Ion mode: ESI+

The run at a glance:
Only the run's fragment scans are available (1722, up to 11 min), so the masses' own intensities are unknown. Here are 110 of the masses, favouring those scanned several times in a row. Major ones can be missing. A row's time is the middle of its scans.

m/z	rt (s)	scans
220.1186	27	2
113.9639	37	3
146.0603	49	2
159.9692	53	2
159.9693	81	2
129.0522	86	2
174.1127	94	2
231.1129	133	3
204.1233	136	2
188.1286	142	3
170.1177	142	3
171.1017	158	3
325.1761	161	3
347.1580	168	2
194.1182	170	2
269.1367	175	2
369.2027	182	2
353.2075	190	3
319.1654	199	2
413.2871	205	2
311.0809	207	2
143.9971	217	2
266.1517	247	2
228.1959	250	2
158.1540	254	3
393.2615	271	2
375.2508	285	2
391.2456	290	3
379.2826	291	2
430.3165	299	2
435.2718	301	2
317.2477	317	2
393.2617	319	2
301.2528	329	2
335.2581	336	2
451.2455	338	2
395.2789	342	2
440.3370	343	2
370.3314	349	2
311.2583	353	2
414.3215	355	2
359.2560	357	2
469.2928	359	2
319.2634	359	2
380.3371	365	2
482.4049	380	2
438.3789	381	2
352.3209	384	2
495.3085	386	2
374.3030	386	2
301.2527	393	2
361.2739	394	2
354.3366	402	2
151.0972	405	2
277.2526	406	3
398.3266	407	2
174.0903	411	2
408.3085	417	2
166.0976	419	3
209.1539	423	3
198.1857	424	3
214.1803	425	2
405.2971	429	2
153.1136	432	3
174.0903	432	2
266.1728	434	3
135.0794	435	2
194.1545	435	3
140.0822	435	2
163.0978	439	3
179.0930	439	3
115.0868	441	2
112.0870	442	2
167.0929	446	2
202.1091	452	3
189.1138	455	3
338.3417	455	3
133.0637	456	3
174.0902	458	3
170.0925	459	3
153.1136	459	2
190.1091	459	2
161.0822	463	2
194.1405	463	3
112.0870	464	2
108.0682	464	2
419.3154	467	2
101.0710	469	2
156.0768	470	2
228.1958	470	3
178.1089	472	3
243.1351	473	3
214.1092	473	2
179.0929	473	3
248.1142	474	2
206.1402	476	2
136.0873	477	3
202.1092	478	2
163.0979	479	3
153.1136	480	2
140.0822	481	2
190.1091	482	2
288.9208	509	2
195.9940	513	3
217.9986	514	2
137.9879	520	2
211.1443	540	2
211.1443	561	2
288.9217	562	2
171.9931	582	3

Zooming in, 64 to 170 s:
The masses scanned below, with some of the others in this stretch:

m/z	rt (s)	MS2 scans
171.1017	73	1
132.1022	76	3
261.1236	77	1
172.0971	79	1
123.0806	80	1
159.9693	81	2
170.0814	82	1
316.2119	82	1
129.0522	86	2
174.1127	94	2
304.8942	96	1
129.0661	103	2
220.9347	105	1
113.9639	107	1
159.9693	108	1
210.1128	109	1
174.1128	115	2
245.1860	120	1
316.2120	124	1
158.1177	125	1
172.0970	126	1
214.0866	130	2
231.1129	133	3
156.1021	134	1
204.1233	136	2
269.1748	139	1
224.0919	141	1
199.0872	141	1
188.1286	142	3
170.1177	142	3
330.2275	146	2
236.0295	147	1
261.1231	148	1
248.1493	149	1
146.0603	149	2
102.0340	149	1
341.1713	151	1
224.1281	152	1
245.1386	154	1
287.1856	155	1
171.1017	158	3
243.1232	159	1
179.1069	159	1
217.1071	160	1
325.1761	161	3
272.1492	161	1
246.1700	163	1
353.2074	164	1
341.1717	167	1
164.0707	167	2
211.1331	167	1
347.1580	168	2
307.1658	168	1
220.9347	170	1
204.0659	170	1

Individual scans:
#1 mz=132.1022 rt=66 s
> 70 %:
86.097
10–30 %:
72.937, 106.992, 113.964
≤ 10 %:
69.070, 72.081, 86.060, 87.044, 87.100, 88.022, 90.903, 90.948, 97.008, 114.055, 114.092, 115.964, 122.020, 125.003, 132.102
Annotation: Ion C6H14NO2+, likely [M+H]+ of C6H13NO2; structure open. Likely class: Carboxylic acids and derivatives.
Ranked candidates for C6H13NO2 [M+H]+: Leucine, CC(C)CC(N)C(=O)O (29%); Isoleucine, CCC(C)C(N)C(=O)O (12%); Norleucine, CCCCC(N)C(=O)O (5%); not listed (54%)

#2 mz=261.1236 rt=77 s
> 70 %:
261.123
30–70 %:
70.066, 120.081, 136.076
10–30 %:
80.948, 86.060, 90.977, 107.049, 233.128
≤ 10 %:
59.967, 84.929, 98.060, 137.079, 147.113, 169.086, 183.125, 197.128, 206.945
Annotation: The ion is C14H17N2O3+.

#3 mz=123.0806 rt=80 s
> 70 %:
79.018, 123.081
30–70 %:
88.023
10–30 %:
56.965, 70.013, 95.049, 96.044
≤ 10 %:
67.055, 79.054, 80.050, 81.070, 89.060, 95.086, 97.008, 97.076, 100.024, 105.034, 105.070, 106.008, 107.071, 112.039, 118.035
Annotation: Ion C8H11O+, likely [M+H]+ of C8H10O; structure open.

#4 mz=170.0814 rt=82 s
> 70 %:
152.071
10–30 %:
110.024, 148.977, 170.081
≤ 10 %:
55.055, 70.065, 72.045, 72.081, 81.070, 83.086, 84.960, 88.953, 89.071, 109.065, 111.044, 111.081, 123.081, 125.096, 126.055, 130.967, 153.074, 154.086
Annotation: Ion C8H12NO3+, likely [M+H]+ of C8H11NO3; structure open.

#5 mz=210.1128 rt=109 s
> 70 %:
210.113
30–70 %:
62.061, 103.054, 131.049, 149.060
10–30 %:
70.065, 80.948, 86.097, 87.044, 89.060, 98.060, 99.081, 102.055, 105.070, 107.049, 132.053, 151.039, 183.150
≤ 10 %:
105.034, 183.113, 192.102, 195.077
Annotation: Ion C11H16NO3+, likely [M+H]+ of C11H15NO3; structure open.
Ranked candidates for C11H15NO3 [M+H]+: 1-hydroxy-N,N-dimethyl-1-oxo-3-phenylpropan-2-amine oxide, C[N+](C)([O-])C(Cc1ccccc1)C(=O)O (41%); NCCOC(=O)C(O)Cc1ccccc1 (in silico) (4%); not listed (55%)

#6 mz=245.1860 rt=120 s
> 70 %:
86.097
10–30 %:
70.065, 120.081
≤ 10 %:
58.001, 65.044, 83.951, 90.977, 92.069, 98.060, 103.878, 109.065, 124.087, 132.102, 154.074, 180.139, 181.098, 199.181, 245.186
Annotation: Ion C12H25N2O3+, likely [M+H]+ of C12H24N2O3; structure open. Likely class: Carboxylic acids and derivatives.

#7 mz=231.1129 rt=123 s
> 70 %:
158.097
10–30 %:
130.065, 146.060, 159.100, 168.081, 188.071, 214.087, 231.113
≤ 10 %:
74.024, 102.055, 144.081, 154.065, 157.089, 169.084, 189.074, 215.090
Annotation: Putatively Tetrahydroharman-3-carboxylic acid (C13H14N2O2, [M+H]+): CC1NC(C(=O)O)Cc2c1[nH]c1ccccc21

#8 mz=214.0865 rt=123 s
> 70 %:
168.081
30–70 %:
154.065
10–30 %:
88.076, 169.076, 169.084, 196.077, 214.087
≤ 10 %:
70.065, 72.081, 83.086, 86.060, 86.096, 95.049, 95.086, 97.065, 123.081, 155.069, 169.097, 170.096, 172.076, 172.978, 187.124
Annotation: Elutes with scan 7, and together they fit one molecule, C13H14N2O2, as [M+H]+ there and [M+H-NH3]+ here. That would make the ion C13H12NO2+.

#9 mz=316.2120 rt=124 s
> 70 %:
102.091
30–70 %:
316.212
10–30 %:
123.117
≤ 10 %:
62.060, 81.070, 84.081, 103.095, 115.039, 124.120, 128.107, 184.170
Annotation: Ion C16H30NO5+, likely [M+H]+ of C16H29NO5; structure open. Likely class: Fatty Acyls.
Ranked candidates for C16H29NO5 [M+H]+: COC(=O)CCC(=O)OCCN1C(C)(C)CC(O)CC1(C)C (11%); CC1(C)CC(OC(=O)CCCC(=O)O)CC(C)(C)N1CCO (in silico) (3%); COC(=O)CCC(=O)OC1CC(C)(C)N(CCO)C(C)(C)C1 (in silico) (3%); not listed (83%)

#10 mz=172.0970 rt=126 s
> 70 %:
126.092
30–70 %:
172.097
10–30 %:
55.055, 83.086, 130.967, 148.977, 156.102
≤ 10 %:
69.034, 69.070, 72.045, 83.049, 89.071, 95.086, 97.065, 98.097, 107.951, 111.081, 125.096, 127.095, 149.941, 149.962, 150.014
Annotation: Ion C8H14NO3+, likely [M+H]+ of C8H13NO3; structure open.

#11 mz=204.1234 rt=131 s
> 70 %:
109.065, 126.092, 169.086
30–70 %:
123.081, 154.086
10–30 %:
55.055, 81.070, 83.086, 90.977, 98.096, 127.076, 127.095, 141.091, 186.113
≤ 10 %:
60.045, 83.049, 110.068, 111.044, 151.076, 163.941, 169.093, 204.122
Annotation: The ion is C9H18NO4+.

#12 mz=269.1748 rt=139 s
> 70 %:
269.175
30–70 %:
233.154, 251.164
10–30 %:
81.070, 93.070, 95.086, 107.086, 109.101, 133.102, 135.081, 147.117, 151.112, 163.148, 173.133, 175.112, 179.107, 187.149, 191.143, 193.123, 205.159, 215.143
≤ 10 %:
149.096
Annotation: Ion C15H25O4+, likely [M+H]+ of C15H24O4; structure open.
Ranked candidates for C15H24O4 [M+H]+: Deoxydihydro-artemisinin, CC1CCC2C(C)C(O)OC3OC4(C)CCC1C32O4 (10%); CC1CCC2C(C)COC3OC4(C)CCC1C32OO4 (3%); not listed (87%)

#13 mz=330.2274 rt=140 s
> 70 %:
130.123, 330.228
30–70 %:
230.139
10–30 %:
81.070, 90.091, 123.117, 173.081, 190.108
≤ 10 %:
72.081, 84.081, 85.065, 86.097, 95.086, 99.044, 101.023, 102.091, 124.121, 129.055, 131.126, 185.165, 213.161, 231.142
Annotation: Ion C17H32NO5+, likely [M+H]+ of C17H31NO5; structure open.

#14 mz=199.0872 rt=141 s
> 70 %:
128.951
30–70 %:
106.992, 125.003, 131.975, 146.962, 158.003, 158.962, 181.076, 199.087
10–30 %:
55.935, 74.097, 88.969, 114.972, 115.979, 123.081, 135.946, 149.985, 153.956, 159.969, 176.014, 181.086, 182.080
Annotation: Ion formula probably C12H11N2O+. The call may need more than this one scan. Much of the strong signal is not assigned to this ion.

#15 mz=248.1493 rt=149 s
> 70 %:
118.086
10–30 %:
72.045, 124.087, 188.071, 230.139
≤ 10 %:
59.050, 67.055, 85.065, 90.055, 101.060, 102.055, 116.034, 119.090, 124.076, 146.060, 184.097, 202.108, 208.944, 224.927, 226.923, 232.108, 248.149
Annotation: Likely CCOC(=O)CCNC(=O)C(O)C(C)(C)CO (C11H21NO5, [M+H]+). Likely class: Carboxylic acids and derivatives.
Ranked candidates for C11H21NO5 [M+H]+: CCOC(=O)CCNC(=O)C(O)C(C)(C)CO (71%); not listed (29%)

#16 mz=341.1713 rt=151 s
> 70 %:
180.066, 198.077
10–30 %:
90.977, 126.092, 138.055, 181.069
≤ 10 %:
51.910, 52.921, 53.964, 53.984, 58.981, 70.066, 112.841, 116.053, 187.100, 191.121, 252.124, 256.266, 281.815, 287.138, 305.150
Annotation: The ion is C16H25N2O6+.

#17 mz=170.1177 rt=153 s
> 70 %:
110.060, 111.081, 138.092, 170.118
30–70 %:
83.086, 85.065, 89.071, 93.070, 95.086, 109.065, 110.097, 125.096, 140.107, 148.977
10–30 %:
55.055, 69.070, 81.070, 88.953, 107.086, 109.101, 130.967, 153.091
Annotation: The ion is C9H16NO2+. Possibly formed in the source.

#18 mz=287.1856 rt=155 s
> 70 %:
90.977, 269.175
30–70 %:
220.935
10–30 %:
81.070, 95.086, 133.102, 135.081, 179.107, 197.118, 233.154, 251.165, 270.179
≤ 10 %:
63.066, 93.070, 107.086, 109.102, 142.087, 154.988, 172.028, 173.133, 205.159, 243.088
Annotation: Ion formula probably C15H27O5+.

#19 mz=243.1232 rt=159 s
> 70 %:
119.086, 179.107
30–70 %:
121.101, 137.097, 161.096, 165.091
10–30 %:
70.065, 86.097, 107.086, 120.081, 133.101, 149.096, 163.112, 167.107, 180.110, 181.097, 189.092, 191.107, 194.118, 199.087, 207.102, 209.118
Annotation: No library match. No formula scored well. Precursor loses 2 H2O to 207.102, 3 H2O to 189.092, CH2O2 + H2O to 179.107. By mass alone: 137.097 C9H13O+, 133.101 C10H13+, 121.101 C9H13+, 119.086 C9H11+, 86.097 C5H12N+. Commonly read as 86.097 (leucine or isoleucine immonium), though other structures fit.

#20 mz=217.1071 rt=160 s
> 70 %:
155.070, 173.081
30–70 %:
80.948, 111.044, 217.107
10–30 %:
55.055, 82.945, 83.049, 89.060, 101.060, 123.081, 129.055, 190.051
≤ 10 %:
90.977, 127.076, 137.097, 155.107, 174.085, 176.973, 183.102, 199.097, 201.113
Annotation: The ion is C10H17O5+.

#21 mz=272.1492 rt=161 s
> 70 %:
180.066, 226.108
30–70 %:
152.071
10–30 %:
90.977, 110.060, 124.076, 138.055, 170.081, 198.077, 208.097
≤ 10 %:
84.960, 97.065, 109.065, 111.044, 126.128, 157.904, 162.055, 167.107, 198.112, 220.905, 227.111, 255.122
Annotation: Ion C13H22NO5+, likely [M+H]+ of C13H21NO5; structure open.

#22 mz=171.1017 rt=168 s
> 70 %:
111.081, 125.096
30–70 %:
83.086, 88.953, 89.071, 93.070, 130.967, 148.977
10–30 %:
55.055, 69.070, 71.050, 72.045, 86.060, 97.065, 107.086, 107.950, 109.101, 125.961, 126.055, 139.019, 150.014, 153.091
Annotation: Ion C9H15O3+, likely [M+H]+ of C9H14O3; structure open.

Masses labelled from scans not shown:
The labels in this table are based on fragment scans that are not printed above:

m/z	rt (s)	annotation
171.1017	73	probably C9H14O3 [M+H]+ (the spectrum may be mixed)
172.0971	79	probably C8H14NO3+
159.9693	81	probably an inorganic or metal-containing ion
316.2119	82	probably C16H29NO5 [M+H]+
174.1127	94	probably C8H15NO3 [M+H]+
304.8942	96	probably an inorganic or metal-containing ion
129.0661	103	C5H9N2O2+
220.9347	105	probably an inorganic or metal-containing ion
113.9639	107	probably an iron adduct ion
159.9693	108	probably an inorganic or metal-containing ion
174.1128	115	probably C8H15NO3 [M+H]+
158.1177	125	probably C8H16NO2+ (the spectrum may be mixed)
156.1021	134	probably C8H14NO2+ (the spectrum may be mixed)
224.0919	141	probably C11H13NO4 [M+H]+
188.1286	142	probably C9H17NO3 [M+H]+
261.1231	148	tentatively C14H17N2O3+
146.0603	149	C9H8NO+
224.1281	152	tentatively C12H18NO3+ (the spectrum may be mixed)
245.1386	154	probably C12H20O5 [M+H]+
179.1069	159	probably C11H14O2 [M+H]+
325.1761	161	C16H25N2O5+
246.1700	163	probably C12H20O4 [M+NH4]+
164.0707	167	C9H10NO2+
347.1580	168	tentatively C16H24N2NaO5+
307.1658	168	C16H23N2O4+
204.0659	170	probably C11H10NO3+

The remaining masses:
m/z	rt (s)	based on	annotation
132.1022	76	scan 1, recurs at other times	probably C6H13NO2 [M+H]+ (perhaps background, or a peak's tail)
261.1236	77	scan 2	C14H17N2O3+
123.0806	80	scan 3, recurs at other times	probably C8H10O [M+H]+ (perhaps background, or a peak's tail)
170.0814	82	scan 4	probably C8H11NO3 [M+H]+
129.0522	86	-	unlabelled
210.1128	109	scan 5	probably C11H15NO3 [M+H]+
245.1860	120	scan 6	probably C12H24N2O3 [M+H]+
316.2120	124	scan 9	probably C16H29NO5 [M+H]+
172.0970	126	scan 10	probably C8H13NO3 [M+H]+
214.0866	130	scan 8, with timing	probably [M+H-NH3]+ of the molecule that gives 231.1129 (putatively Tetrahydroharman-3-carboxylic acid)
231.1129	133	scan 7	putatively Tetrahydroharman-3-carboxylic acid, C13H14N2O2 [M+H]+
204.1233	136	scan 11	C9H18NO4+
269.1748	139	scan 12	probably C15H24O4 [M+H]+
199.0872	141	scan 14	tentatively C12H11N2O+ (the spectrum may be mixed)
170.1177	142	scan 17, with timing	probably [M+H-H2O]+ of the molecule that gives 188.1286 (C9H17NO3)
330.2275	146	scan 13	probably C17H31NO5 [M+H]+
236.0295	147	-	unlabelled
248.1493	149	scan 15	likely CCOC(=O)CCNC(=O)C(O)C(C)(C)CO, C11H21NO5 [M+H]+
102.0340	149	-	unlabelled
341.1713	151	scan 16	C16H25N2O6+
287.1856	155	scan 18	tentatively C15H27O5+
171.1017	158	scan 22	probably C9H14O3 [M+H]+
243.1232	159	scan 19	unlabelled
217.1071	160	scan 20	C10H17O5+
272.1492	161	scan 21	probably C13H21NO5 [M+H]+
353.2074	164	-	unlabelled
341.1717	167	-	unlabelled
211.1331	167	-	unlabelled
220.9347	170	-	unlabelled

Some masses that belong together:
- At 133 s, 2 masses probably come from one molecule, putatively Tetrahydroharman-3-carboxylic acid (C13H14N2O2): 231.1129 [M+H]+ and 214.0866 [M+H-NH3]+.
- At 142 s, 2 masses probably come from one molecule, C9H17NO3: 188.1286 [M+H]+ and 170.1177 [M+H-H2O]+.